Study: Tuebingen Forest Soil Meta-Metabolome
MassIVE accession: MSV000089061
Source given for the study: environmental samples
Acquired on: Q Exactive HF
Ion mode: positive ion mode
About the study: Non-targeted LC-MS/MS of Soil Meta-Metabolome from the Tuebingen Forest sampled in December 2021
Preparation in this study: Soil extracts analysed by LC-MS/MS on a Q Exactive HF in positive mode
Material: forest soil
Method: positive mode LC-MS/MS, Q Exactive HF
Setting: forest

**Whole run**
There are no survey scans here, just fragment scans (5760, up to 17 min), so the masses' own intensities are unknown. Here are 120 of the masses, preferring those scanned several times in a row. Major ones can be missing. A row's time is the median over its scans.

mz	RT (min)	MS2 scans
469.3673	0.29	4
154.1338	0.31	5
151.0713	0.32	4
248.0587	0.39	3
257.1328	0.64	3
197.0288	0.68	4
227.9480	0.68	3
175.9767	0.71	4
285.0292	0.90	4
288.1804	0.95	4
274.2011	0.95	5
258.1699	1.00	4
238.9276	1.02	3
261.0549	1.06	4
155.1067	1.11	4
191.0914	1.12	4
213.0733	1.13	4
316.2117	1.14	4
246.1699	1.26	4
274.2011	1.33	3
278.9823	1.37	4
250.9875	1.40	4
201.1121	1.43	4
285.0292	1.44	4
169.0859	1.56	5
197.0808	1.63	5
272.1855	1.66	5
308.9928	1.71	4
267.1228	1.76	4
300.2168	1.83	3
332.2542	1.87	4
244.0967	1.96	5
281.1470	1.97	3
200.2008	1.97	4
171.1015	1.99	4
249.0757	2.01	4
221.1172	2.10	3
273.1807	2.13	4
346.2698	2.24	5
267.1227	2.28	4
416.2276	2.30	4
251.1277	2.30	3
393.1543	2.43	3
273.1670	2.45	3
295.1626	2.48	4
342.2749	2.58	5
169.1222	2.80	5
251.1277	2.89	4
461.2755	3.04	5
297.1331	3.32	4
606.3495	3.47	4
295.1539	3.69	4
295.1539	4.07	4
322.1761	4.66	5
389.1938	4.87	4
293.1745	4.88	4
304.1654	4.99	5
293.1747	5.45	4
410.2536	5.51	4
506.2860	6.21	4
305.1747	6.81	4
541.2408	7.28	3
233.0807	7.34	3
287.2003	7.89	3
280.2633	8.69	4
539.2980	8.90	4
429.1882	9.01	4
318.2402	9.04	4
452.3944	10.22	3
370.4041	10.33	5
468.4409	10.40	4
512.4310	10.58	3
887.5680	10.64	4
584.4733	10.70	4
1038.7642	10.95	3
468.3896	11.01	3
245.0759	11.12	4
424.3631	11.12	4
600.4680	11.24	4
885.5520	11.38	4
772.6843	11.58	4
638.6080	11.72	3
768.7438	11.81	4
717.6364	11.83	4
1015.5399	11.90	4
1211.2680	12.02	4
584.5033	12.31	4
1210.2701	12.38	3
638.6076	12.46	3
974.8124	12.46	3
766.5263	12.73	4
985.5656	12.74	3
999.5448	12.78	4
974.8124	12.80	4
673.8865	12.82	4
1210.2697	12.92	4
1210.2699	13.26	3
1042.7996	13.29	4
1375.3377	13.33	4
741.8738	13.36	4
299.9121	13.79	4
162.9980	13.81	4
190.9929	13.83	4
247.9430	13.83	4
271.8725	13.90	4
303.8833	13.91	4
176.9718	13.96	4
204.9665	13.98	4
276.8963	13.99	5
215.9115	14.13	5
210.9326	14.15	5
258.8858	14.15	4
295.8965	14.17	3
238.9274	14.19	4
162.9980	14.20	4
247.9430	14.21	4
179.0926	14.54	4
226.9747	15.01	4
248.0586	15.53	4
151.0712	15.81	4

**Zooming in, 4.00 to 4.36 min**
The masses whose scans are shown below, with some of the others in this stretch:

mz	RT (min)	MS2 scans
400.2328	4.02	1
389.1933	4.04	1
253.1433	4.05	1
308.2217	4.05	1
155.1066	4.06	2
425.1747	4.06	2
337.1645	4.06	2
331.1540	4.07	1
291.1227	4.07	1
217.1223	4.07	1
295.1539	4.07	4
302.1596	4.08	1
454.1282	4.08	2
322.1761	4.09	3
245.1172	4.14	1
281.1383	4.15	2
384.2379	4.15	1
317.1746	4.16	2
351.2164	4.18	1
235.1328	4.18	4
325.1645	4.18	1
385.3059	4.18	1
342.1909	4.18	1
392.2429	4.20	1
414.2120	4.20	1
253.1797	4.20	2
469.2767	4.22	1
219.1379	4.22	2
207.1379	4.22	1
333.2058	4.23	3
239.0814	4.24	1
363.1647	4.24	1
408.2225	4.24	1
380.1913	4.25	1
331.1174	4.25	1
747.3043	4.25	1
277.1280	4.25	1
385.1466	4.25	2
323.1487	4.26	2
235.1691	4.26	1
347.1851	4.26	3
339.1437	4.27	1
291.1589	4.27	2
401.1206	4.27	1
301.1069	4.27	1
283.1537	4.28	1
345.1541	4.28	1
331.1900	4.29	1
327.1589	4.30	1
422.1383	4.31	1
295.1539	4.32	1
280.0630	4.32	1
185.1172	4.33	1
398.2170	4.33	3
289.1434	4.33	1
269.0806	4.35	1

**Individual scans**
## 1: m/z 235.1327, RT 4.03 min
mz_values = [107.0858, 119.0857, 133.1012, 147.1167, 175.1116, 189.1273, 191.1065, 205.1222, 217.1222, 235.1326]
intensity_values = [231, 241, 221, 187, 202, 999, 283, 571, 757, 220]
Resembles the [M+H-H2O]+ spectrum of artemisinin (CC1CCC2C(C)C(=O)OC3OC4(C)CCC1C32OO4, m/z 265.1434); the precursor differs by -CH2O. (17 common, 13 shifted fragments) Ion formula C14H19O3+. The scaffold is a hypothesis.
Peaks:
- m/z 235.1326 C14H19O3+ (precursor)
- m/z 217.1222 C14H17O2+ (H2O lost)
- m/z 205.1222 C13H17O2+ (CH2O lost)
- m/z 191.1065 C12H15O2+ (C2H4O lost)
- m/z 189.1273 C13H17O+ (CH2O2 lost)
- m/z 175.1116 C12H15O+ (C2H4O2 lost)
- m/z 147.1167 C11H15+ (C3H4O3 lost)
- m/z 119.0857 C9H11+
- m/z 107.0858 C8H11+

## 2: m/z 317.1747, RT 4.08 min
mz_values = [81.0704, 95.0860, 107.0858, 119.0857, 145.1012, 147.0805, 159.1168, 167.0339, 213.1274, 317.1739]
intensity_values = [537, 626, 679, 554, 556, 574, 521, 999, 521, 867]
The ion is C19H25O4+.
Peaks:
- m/z 317.1739 C19H25O4+ (precursor)
- m/z 213.1274 C15H17O+
- m/z 167.0339 C8H7O4+
- m/z 119.0857 C9H11+
- m/z 107.0858 C8H11+
- m/z 95.0860 C7H11+
- m/z 81.0704 C6H9+

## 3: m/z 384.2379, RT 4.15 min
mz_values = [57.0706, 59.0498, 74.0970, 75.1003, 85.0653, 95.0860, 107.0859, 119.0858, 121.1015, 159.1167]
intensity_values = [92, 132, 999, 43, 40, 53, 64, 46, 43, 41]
The ion is C20H34NO6+.
Peaks:
- m/z 119.0858 C9H11+
- m/z 107.0859 C8H11+
- m/z 95.0860 C7H11+
- m/z 85.0653 C5H9O+
- m/z 59.0498 C3H7O+
- m/z 57.0706 C4H9+

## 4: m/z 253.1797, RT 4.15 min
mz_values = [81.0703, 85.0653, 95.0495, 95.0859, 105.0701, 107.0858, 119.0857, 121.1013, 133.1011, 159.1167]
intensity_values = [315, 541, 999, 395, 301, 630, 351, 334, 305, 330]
The ion is C15H25O3+.
Peaks:
- m/z 119.0857 C9H11+
- m/z 107.0858 C8H11+
- m/z 105.0701 C8H9+
- m/z 95.0859 C7H11+
- m/z 95.0495 C6H7O+
- m/z 85.0653 C5H9O+
- m/z 81.0703 C6H9+

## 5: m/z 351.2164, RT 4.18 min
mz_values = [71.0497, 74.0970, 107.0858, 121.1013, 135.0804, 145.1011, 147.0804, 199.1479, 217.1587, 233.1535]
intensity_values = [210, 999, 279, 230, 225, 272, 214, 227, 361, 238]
C20H31O5+; most likely C20H30O5 as [M+H]+. No structure assigned.
Peaks:
- m/z 233.1535 C15H21O2+
- m/z 217.1587 C15H21O+
- m/z 199.1479 C15H19+
- m/z 107.0858 C8H11+
- m/z 71.0497 C4H7O+

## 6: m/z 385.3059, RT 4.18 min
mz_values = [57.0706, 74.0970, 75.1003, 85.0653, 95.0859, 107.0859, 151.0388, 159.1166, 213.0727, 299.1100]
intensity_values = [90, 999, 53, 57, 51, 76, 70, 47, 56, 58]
Ion formula probably C21H41N2O4+. This ion alone may not settle the call.
Peaks:
- m/z 151.0388 C8H7O3+
- m/z 107.0859 C8H11+
- m/z 95.0859 C7H11+
- m/z 85.0653 C5H9O+
- m/z 74.0970 C4H12N+
- m/z 57.0706 C4H9+

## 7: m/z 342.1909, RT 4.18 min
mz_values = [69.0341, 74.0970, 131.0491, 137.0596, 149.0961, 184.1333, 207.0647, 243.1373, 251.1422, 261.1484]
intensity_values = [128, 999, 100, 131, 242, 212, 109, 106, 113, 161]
The ion is C17H28NO6+.
Peaks:
- m/z 261.1484 C16H21O3+
- m/z 184.1333 C10H18NO2+
- m/z 137.0596 C8H9O2+
- m/z 131.0491 C9H7O+
- m/z 69.0341 C4H5O+

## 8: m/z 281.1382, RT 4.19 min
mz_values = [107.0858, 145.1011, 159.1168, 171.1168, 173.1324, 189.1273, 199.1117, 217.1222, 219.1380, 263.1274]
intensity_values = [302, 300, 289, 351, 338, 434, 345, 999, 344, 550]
C15H21O5+; most likely C15H20O5 as [M+H]+. No structure assigned.
Peaks:
- m/z 263.1274 C15H19O4+ (H2O lost)
- m/z 219.1380 C14H19O2+ (CH2O3 lost)
- m/z 217.1222 C14H17O2+ (CH2O2 + H2O lost)
- m/z 199.1117 C14H15O+
- m/z 189.1273 C13H17O+ (C2H4O4 lost)
- m/z 173.1324 C13H17+
- m/z 171.1168 C13H15+
- m/z 107.0858 C8H11+

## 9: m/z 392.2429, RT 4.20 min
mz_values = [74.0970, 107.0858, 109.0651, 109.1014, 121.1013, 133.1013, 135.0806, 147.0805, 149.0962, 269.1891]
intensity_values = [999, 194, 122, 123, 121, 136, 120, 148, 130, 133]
The ion is C22H34NO5+.
Peaks:
- m/z 109.1014 C8H13+
- m/z 109.0651 C7H9O+
- m/z 107.0858 C8H11+
- m/z 74.0970 C4H12N+

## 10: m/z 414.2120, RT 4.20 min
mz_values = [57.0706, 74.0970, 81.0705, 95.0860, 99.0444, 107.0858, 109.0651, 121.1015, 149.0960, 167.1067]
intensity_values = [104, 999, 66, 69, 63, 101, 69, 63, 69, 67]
The ion is C20H32NO8+.
Peaks:
- m/z 167.1067 C10H15O2+
- m/z 109.0651 C7H9O+
- m/z 107.0858 C8H11+
- m/z 99.0444 C5H7O2+
- m/z 95.0860 C7H11+
- m/z 81.0705 C6H9+
- m/z 57.0706 C4H9+

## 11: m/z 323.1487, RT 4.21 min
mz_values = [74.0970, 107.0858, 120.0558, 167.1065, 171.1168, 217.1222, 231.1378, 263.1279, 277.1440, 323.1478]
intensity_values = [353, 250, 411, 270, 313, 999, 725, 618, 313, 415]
C17H23O6+; most likely C17H22O6 as [M+H]+. No structure assigned.
Peaks:
- m/z 323.1478 C17H23O6+ (precursor)
- m/z 277.1440 C16H21O4+ (CH2O2 lost)
- m/z 263.1279 C15H19O4+ (C2H4O2 lost)
- m/z 231.1378 C15H19O2+ (C2H4O4 lost)
- m/z 217.1222 C14H17O2+
- m/z 171.1168 C13H15+
- m/z 167.1065 C10H15O2+
- m/z 107.0858 C8H11+

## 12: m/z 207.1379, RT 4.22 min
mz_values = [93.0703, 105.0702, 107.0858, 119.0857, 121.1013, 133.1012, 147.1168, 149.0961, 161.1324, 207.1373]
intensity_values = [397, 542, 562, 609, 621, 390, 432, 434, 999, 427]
The ion is C13H19O2+.
Peaks:
- m/z 207.1373 C13H19O2+ (precursor)
- m/z 161.1324 C12H17+ (CH2O2 lost)
- m/z 147.1168 C11H15+ (C2H4O2 lost)
- m/z 119.0857 C9H11+ (C4H8O2 lost)
- m/z 107.0858 C8H11+
- m/z 105.0702 C8H9+
- m/z 93.0703 C7H9+

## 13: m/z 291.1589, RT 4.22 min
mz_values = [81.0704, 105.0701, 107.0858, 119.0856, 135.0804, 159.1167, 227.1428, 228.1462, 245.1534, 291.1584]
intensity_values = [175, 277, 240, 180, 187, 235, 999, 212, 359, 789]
C17H23O4+; most likely C17H22O4 as [M+H]+. No structure assigned.
Peaks:
- m/z 291.1584 C17H23O4+ (precursor)
- m/z 245.1534 C16H21O2+ (CH2O2 lost)
- m/z 227.1428 C16H19O+ (CH2O2 + H2O lost)
- m/z 119.0856 C9H11+
- m/z 107.0858 C8H11+
- m/z 105.0701 C8H9+
- m/z 81.0704 C6H9+

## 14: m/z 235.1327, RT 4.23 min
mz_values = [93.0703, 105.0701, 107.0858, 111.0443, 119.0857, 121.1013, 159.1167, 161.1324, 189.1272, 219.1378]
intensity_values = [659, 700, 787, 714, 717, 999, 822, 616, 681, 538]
The ion is C14H19O3+.
Peaks:
- m/z 189.1272 C13H17O+ (CH2O2 lost)
- m/z 161.1324 C12H17+ (C2H2O3 lost)
- m/z 119.0857 C9H11+
- m/z 111.0443 C6H7O2+
- m/z 107.0858 C8H11+
- m/z 105.0701 C8H9+
- m/z 93.0703 C7H9+

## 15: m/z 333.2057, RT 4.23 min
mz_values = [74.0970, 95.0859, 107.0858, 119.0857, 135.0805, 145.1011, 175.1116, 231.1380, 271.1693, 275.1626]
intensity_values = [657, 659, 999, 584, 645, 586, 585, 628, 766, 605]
The ion is C20H29O4+.
Peaks:
- m/z 271.1693 C18H23O2+ (C2H6O2 lost)
- m/z 231.1380 C15H19O2+
- m/z 175.1116 C12H15O+
- m/z 119.0857 C9H11+
- m/z 107.0858 C8H11+
- m/z 95.0859 C7H11+

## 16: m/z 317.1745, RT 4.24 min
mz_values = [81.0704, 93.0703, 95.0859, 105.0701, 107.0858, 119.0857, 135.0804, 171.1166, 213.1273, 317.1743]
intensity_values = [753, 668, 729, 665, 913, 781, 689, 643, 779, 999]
C19H25O4+; most likely C19H24O4 as [M+H]+. No structure assigned.
Peaks:
- m/z 317.1743 C19H25O4+ (precursor)
- m/z 213.1273 C15H17O+
- m/z 171.1166 C13H15+
- m/z 119.0857 C9H11+
- m/z 107.0858 C8H11+
- m/z 105.0701 C8H9+
- m/z 95.0859 C7H11+
- m/z 93.0703 C7H9+
- m/z 81.0704 C6H9+
Possible structures for C19H24O4 [M+H]+ (probability):
- C=C(C)C1CCC2=CC(CC(C)(O)Cc3ccc(o3)C1)OC2=O, p=6%
- gibberellin A9, C=C1CC23CC1CCC2C12CCCC(C)(C(=O)O1)C2C3C(=O)O, p=6%
- other, p=88%

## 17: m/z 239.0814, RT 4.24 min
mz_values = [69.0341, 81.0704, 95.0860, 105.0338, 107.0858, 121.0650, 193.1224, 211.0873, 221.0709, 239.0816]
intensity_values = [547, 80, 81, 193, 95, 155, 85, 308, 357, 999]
Ion formula probably C14H11N2O2+.
Peaks:
- m/z 239.0816 C14H11N2O2+ (precursor)
- m/z 221.0709 C14H9N2O+ (H2O lost)
- m/z 211.0873 C13H11N2O+ (CO lost)
- m/z 105.0338 C7H5O+
- m/z 69.0341 C4H5O+

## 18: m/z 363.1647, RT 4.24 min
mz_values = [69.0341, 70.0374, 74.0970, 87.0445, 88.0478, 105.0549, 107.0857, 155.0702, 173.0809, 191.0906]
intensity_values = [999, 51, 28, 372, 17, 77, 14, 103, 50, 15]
Likely CC(O)CC(=O)OC(C)CC(=O)OC(C)CC(=O)OC(C)CC(=O)O (C16H26O9, [M+H]+).
Peaks:
- m/z 173.0809 C8H13O4+
- m/z 155.0702 C8H11O3+
- m/z 105.0549 C4H9O3+
- m/z 87.0445 C4H7O2+
- m/z 69.0341 C4H5O+
Possible structures for C16H26O9 [M+H]+ (probability):
- CC(O)CC(=O)OC(C)CC(=O)OC(C)CC(=O)OC(C)CC(=O)O, p=71%
- other, p=29%

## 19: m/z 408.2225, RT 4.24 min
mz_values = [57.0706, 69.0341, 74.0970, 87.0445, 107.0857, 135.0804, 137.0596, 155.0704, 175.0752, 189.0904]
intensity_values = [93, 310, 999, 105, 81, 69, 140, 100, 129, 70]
Ion formula probably C18H34NO9+.
Peaks:
- m/z 175.0752 C11H11O2+
- m/z 155.0704 C8H11O3+
- m/z 137.0596 C8H9O2+
- m/z 107.0857 C8H11+
- m/z 87.0445 C4H7O2+
- m/z 74.0970 C4H12N+
- m/z 69.0341 C4H5O+
- m/z 57.0706 C4H9+

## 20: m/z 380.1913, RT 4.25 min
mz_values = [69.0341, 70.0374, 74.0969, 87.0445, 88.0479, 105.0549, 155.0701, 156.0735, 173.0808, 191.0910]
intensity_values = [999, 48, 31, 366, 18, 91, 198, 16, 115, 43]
Comes out with scan 18, and together they fit one molecule, C16H26O9, as [M+H]+ there and [M+NH4]+ here. Likely CC(O)CC(=O)OC(C)CC(=O)OC(C)CC(=O)OC(C)CC(=O)O (C16H26O9, [M+NH4]+).
Peaks:
- m/z 191.0910 C8H15O5+
- m/z 173.0808 C8H13O4+
- m/z 155.0701 C8H11O3+
- m/z 105.0549 C4H9O3+
- m/z 87.0445 C4H7O2+
- m/z 69.0341 C4H5O+
Possible structures for C16H26O9 [M+NH4]+ (probability):
- CC(O)CC(=O)OC(C)CC(=O)OC(C)CC(=O)OC(C)CC(=O)O, p=78%
- other, p=22%

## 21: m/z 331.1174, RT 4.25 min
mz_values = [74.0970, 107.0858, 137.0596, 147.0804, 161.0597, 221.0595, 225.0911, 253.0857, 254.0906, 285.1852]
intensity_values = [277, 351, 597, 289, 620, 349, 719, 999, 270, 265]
C18H19O6+; most likely C18H18O6 as [M+H]+. No structure assigned.
Peaks:
- m/z 253.0857 C16H13O3+ (C2H6O3 lost)
- m/z 225.0911 C15H13O2+
- m/z 221.0595 C15H9O2+
- m/z 161.0597 C10H9O2+
- m/z 137.0596 C8H9O2+
- m/z 107.0858 C8H11+
Possible structures for C18H18O6 [M+H]+ (probability):
- Ficusal, COc1cc(C2Oc3c(OC)cc(C=O)cc3C2CO)ccc1O, p=15%
- 3,4-bis(4-hydroxy-3-methoxyphenyl)oxolan-2-one, COc1cc(C2COC(=O)C2c2ccc(O)c(OC)c2)ccc1O, p=6%
- other, p=79%

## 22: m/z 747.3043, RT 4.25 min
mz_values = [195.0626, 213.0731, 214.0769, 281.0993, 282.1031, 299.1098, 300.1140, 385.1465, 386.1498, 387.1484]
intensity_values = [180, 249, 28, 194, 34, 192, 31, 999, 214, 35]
Appears at about the same time as scan 18, and together they fit one molecule, C16H26O9, as [M+H]+ there and [2M+Na]+ here. The ion is then C32H52NaO18+.

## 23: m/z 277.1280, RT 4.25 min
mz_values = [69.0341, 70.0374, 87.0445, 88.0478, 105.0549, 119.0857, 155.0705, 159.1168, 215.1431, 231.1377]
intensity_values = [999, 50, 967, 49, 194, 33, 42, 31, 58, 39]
[M+H]+ of C12H20O7; a weak lead is 3R-[3R-(3R-Hydroxybutyryloxy)-butyryloxy)buteric acid, CC(O)CC(=O)OC(C)CC(=O)OC(C)CC(=O)O or something close to it.
Peaks:
- m/z 155.0705 C8H11O3+
- m/z 105.0549 C4H9O3+
- m/z 87.0445 C4H7O2+
- m/z 69.0341 C4H5O+
Possible structures for C12H20O7 [M+H]+ (probability):
- 3R-[3R-(3R-Hydroxybutyryloxy)-butyryloxy)buteric acid, CC(O)CC(=O)OC(C)CC(=O)OC(C)CC(=O)O, p=42%
- other, p=58%

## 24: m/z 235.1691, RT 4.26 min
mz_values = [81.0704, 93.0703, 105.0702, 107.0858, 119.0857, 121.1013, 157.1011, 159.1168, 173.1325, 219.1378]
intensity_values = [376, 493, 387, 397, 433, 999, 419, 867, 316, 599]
The ion is C15H23O2+.
Peaks:
- m/z 219.1378 C14H19O2+ (CH4 lost)
- m/z 173.1325 C13H17+ (C2H6O2 lost)
- m/z 157.1011 C12H13+
- m/z 119.0857 C9H11+
- m/z 107.0858 C8H11+
- m/z 105.0702 C8H9+
- m/z 93.0703 C7H9+
- m/z 81.0704 C6H9+

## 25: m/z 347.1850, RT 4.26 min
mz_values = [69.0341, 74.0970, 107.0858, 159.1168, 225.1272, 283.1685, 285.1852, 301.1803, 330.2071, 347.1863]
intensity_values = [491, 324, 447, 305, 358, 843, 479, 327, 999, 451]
The ion is C20H27O5+.
Peaks:
- m/z 347.1863 C20H27O5+ (precursor)
- m/z 301.1803 C19H25O3+ (CH2O2 lost)
- m/z 285.1852 C19H25O2+ (CH2O3 lost)
- m/z 225.1272 C16H17O+
- m/z 107.0858 C8H11+
- m/z 69.0341 C4H5O+

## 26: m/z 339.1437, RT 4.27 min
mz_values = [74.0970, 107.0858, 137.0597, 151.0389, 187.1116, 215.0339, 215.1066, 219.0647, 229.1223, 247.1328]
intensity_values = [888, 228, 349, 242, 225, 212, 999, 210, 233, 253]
C17H23O7+; most likely C17H22O7 as [M+H]+. No structure assigned.
Peaks:
- m/z 247.1328 C15H19O3+ (C2H4O4 lost)
- m/z 229.1223 C15H17O2+
- m/z 215.1066 C14H15O2+
- m/z 187.1116 C13H15O+
- m/z 151.0389 C8H7O3+
- m/z 137.0597 C8H9O2+
- m/z 107.0858 C8H11+

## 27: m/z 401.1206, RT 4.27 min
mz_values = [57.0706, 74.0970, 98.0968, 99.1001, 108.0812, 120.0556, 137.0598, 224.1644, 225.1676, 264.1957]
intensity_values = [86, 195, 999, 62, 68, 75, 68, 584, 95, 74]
Comes out with scan 18, and the two masses fit one molecule, C16H26O9, as [M+H]+ there and [M+K]+ here. From this scan alone: Ion formula probably C19H22NaO8+. A better scan would help confirm this. Some main peaks are unassigned, so the spectrum may be mixed.

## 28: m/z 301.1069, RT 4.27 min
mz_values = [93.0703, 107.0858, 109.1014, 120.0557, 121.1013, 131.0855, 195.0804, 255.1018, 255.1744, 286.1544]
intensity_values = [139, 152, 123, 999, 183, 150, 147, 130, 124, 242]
Ion formula probably C17H17O5+.

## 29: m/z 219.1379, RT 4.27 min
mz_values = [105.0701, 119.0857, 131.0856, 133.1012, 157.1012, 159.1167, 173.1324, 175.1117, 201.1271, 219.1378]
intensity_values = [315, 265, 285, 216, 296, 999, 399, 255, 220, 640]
The ion is C14H19O2+.
Peaks:
- m/z 219.1378 C14H19O2+ (precursor)
- m/z 201.1271 C14H17O+ (H2O lost)
- m/z 175.1117 C12H15O+ (C2H4O lost)
- m/z 173.1324 C13H17+ (CH2O2 lost)
- m/z 157.1012 C12H13+ (C2H6O2 lost)
- m/z 119.0857 C9H11+
- m/z 105.0701 C8H9+

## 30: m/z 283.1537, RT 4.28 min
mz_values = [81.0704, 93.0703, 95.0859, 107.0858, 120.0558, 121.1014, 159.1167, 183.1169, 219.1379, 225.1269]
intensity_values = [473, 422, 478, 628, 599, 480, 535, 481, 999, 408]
C15H23O5+; most likely C15H22O5 as [M+H]+. No structure assigned.
Peaks:
- m/z 219.1379 C14H19O2+ (CH2O2 + H2O lost)
- m/z 183.1169 C14H15+
- m/z 107.0858 C8H11+
- m/z 95.0859 C7H11+
- m/z 93.0703 C7H9+
- m/z 81.0704 C6H9+
Possible structures for C15H22O5 [M+H]+ (probability):
- CC1C2(O)CC34CC(=O)OC3(CC(O)C4C)C1(C)CO2, p=4%
- CC(C=CC1(O)C2(C)COC1(C)CC(O)C2)=CC(=O)O, p=4%
- Arecoic acid C, C=C1C(O)CC2C(C)(C(=O)O)CCCC2(C)C1C(=O)O, p=3%
- other, p=89%

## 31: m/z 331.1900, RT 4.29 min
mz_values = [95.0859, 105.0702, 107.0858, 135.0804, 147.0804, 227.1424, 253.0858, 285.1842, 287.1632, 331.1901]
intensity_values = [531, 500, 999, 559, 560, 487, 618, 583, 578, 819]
The ion is C20H27O4+.
Peaks:
- m/z 331.1901 C20H27O4+ (precursor)
- m/z 107.0858 C8H11+
- m/z 105.0702 C8H9+
- m/z 95.0859 C7H11+

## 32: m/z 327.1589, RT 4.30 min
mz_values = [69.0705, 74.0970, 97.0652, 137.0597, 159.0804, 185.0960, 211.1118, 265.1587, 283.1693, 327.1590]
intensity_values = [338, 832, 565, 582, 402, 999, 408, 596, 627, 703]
The ion is C20H23O4+.
Peaks:
- m/z 327.1590 C20H23O4+ (precursor)
- m/z 283.1693 C19H23O2+ (CO2 lost)
- m/z 265.1587 C19H21O+ (CH2O3 lost)
- m/z 211.1118 C15H15O+
- m/z 185.0960 C13H13O+
- m/z 159.0804 C11H11O+
- m/z 137.0597 C8H9O2+
- m/z 97.0652 C6H9O+
- m/z 69.0705 C5H9+

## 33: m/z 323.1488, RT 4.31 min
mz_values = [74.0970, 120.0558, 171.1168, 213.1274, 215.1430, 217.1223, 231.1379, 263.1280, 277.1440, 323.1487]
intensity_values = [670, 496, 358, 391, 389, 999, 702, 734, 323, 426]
C17H23O6+; most likely C17H22O6 as [M+H]+. No structure assigned.
Peaks:
- m/z 323.1487 C17H23O6+ (precursor)
- m/z 277.1440 C16H21O4+ (CH2O2 lost)
- m/z 263.1280 C15H19O4+ (C2H4O2 lost)
- m/z 231.1379 C15H19O2+ (C2H4O4 lost)
- m/z 217.1223 C14H17O2+
- m/z 215.1430 C15H19O+
- m/z 213.1274 C15H17O+
- m/z 171.1168 C13H15+

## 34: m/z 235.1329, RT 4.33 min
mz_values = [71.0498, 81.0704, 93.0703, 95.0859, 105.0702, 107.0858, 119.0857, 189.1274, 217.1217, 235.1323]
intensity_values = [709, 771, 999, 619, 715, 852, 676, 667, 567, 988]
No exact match. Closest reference: artemisinin, CC1CCC2C(C)C(=O)OC3OC4(C)CCC1C32OO4 ([M+H-H2O]+ 265.1434), shifted by -30.0106 (-CH2O). (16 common, 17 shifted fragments) Ion formula C14H19O3+. Treat the relationship as a lead only.
Peaks:
- m/z 235.1323 C14H19O3+ (precursor)
- m/z 189.1274 C13H17O+ (CH2O2 lost)
- m/z 119.0857 C9H11+
- m/z 107.0858 C8H11+
- m/z 105.0702 C8H9+
- m/z 95.0859 C7H11+
- m/z 93.0703 C7H9+
- m/z 81.0704 C6H9+
- m/z 71.0498 C4H7O+

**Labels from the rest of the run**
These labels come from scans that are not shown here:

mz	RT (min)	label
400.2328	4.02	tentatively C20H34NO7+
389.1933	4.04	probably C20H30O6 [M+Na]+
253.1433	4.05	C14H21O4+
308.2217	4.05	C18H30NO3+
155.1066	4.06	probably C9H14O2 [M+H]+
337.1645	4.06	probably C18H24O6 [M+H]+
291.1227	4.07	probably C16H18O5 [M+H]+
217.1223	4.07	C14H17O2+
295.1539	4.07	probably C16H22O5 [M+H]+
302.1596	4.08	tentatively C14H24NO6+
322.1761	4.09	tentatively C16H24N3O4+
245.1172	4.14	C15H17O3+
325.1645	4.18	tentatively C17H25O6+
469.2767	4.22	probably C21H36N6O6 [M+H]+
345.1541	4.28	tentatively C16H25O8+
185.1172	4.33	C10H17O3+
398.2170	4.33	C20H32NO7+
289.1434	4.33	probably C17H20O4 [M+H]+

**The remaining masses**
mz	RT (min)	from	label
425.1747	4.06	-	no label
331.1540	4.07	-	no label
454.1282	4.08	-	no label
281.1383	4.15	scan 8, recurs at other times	probably C15H20O5 [M+H]+ (perhaps background, or a peak's tail)
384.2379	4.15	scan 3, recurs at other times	C20H34NO6+ (perhaps background, or a peak's tail)
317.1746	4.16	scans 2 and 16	probably C19H24O4 [M+H]+
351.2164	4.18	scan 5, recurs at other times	probably C20H30O5 [M+H]+ (perhaps background, or a peak's tail)
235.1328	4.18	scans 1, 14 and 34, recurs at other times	C14H19O3+ (perhaps background, or a peak's tail)
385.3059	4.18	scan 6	tentatively C21H41N2O4+
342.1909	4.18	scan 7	C17H28NO6+
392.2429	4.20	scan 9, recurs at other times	C22H34NO5+ (perhaps background, or a peak's tail)
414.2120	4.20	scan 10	C20H32NO8+
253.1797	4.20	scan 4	C15H25O3+
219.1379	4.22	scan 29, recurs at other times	C14H19O2+ (perhaps background, or a peak's tail)
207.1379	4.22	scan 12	C13H19O2+
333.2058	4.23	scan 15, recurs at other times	C20H29O4+ (perhaps background, or a peak's tail)
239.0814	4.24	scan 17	tentatively C14H11N2O2+
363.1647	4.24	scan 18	likely CC(O)CC(=O)OC(C)CC(=O)OC(C)CC(=O)OC(C)CC(=O)O, C16H26O9 [M+H]+
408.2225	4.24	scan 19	tentatively C18H34NO9+
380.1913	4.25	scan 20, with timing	probably [M+NH4]+ of the molecule that gives 363.1647 (C16H26O9)
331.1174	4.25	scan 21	probably C18H18O6 [M+H]+
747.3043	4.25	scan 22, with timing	probably [2M+Na]+ of the molecule that gives 363.1647 (C16H26O9)
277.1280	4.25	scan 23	tentatively 3R-[3R-(3R-Hydroxybutyryloxy)-butyryloxy)buteric acid or an isomer, C12H20O7 [M+H]+
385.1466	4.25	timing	probably [M+Na]+ of the molecule that gives 363.1647 (C16H26O9)
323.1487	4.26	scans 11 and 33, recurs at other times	probably C17H22O6 [M+H]+ (perhaps background, or a peak's tail)
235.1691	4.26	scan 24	C15H23O2+
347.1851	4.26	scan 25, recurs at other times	C20H27O5+ (perhaps background, or a peak's tail)
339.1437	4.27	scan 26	probably C17H22O7 [M+H]+
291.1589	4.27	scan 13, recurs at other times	probably C17H22O4 [M+H]+ (perhaps background, or a peak's tail)
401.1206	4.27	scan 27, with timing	tentatively C19H22NaO8+ (the spectrum may be mixed), though it may just be [M+K]+ of the molecule that gives 363.1647 (C16H26O9)
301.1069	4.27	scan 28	tentatively C17H17O5+
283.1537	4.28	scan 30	probably C15H22O5 [M+H]+
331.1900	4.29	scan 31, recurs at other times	C20H27O4+ (perhaps background, or a peak's tail)
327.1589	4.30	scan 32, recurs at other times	C20H23O4+ (perhaps background, or a peak's tail)
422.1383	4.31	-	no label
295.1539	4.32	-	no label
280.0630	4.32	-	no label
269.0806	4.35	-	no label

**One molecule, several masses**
- At 4.24 min, 4 masses probably come from one molecule, likely CC(O)CC(=O)OC(C)CC(=O)OC(C)CC(=O)OC(C)CC(=O)O (C16H26O9): 363.1647 [M+H]+, 385.1466 [M+Na]+, 380.1913 [M+NH4]+ and 747.3043 [2M+Na]+.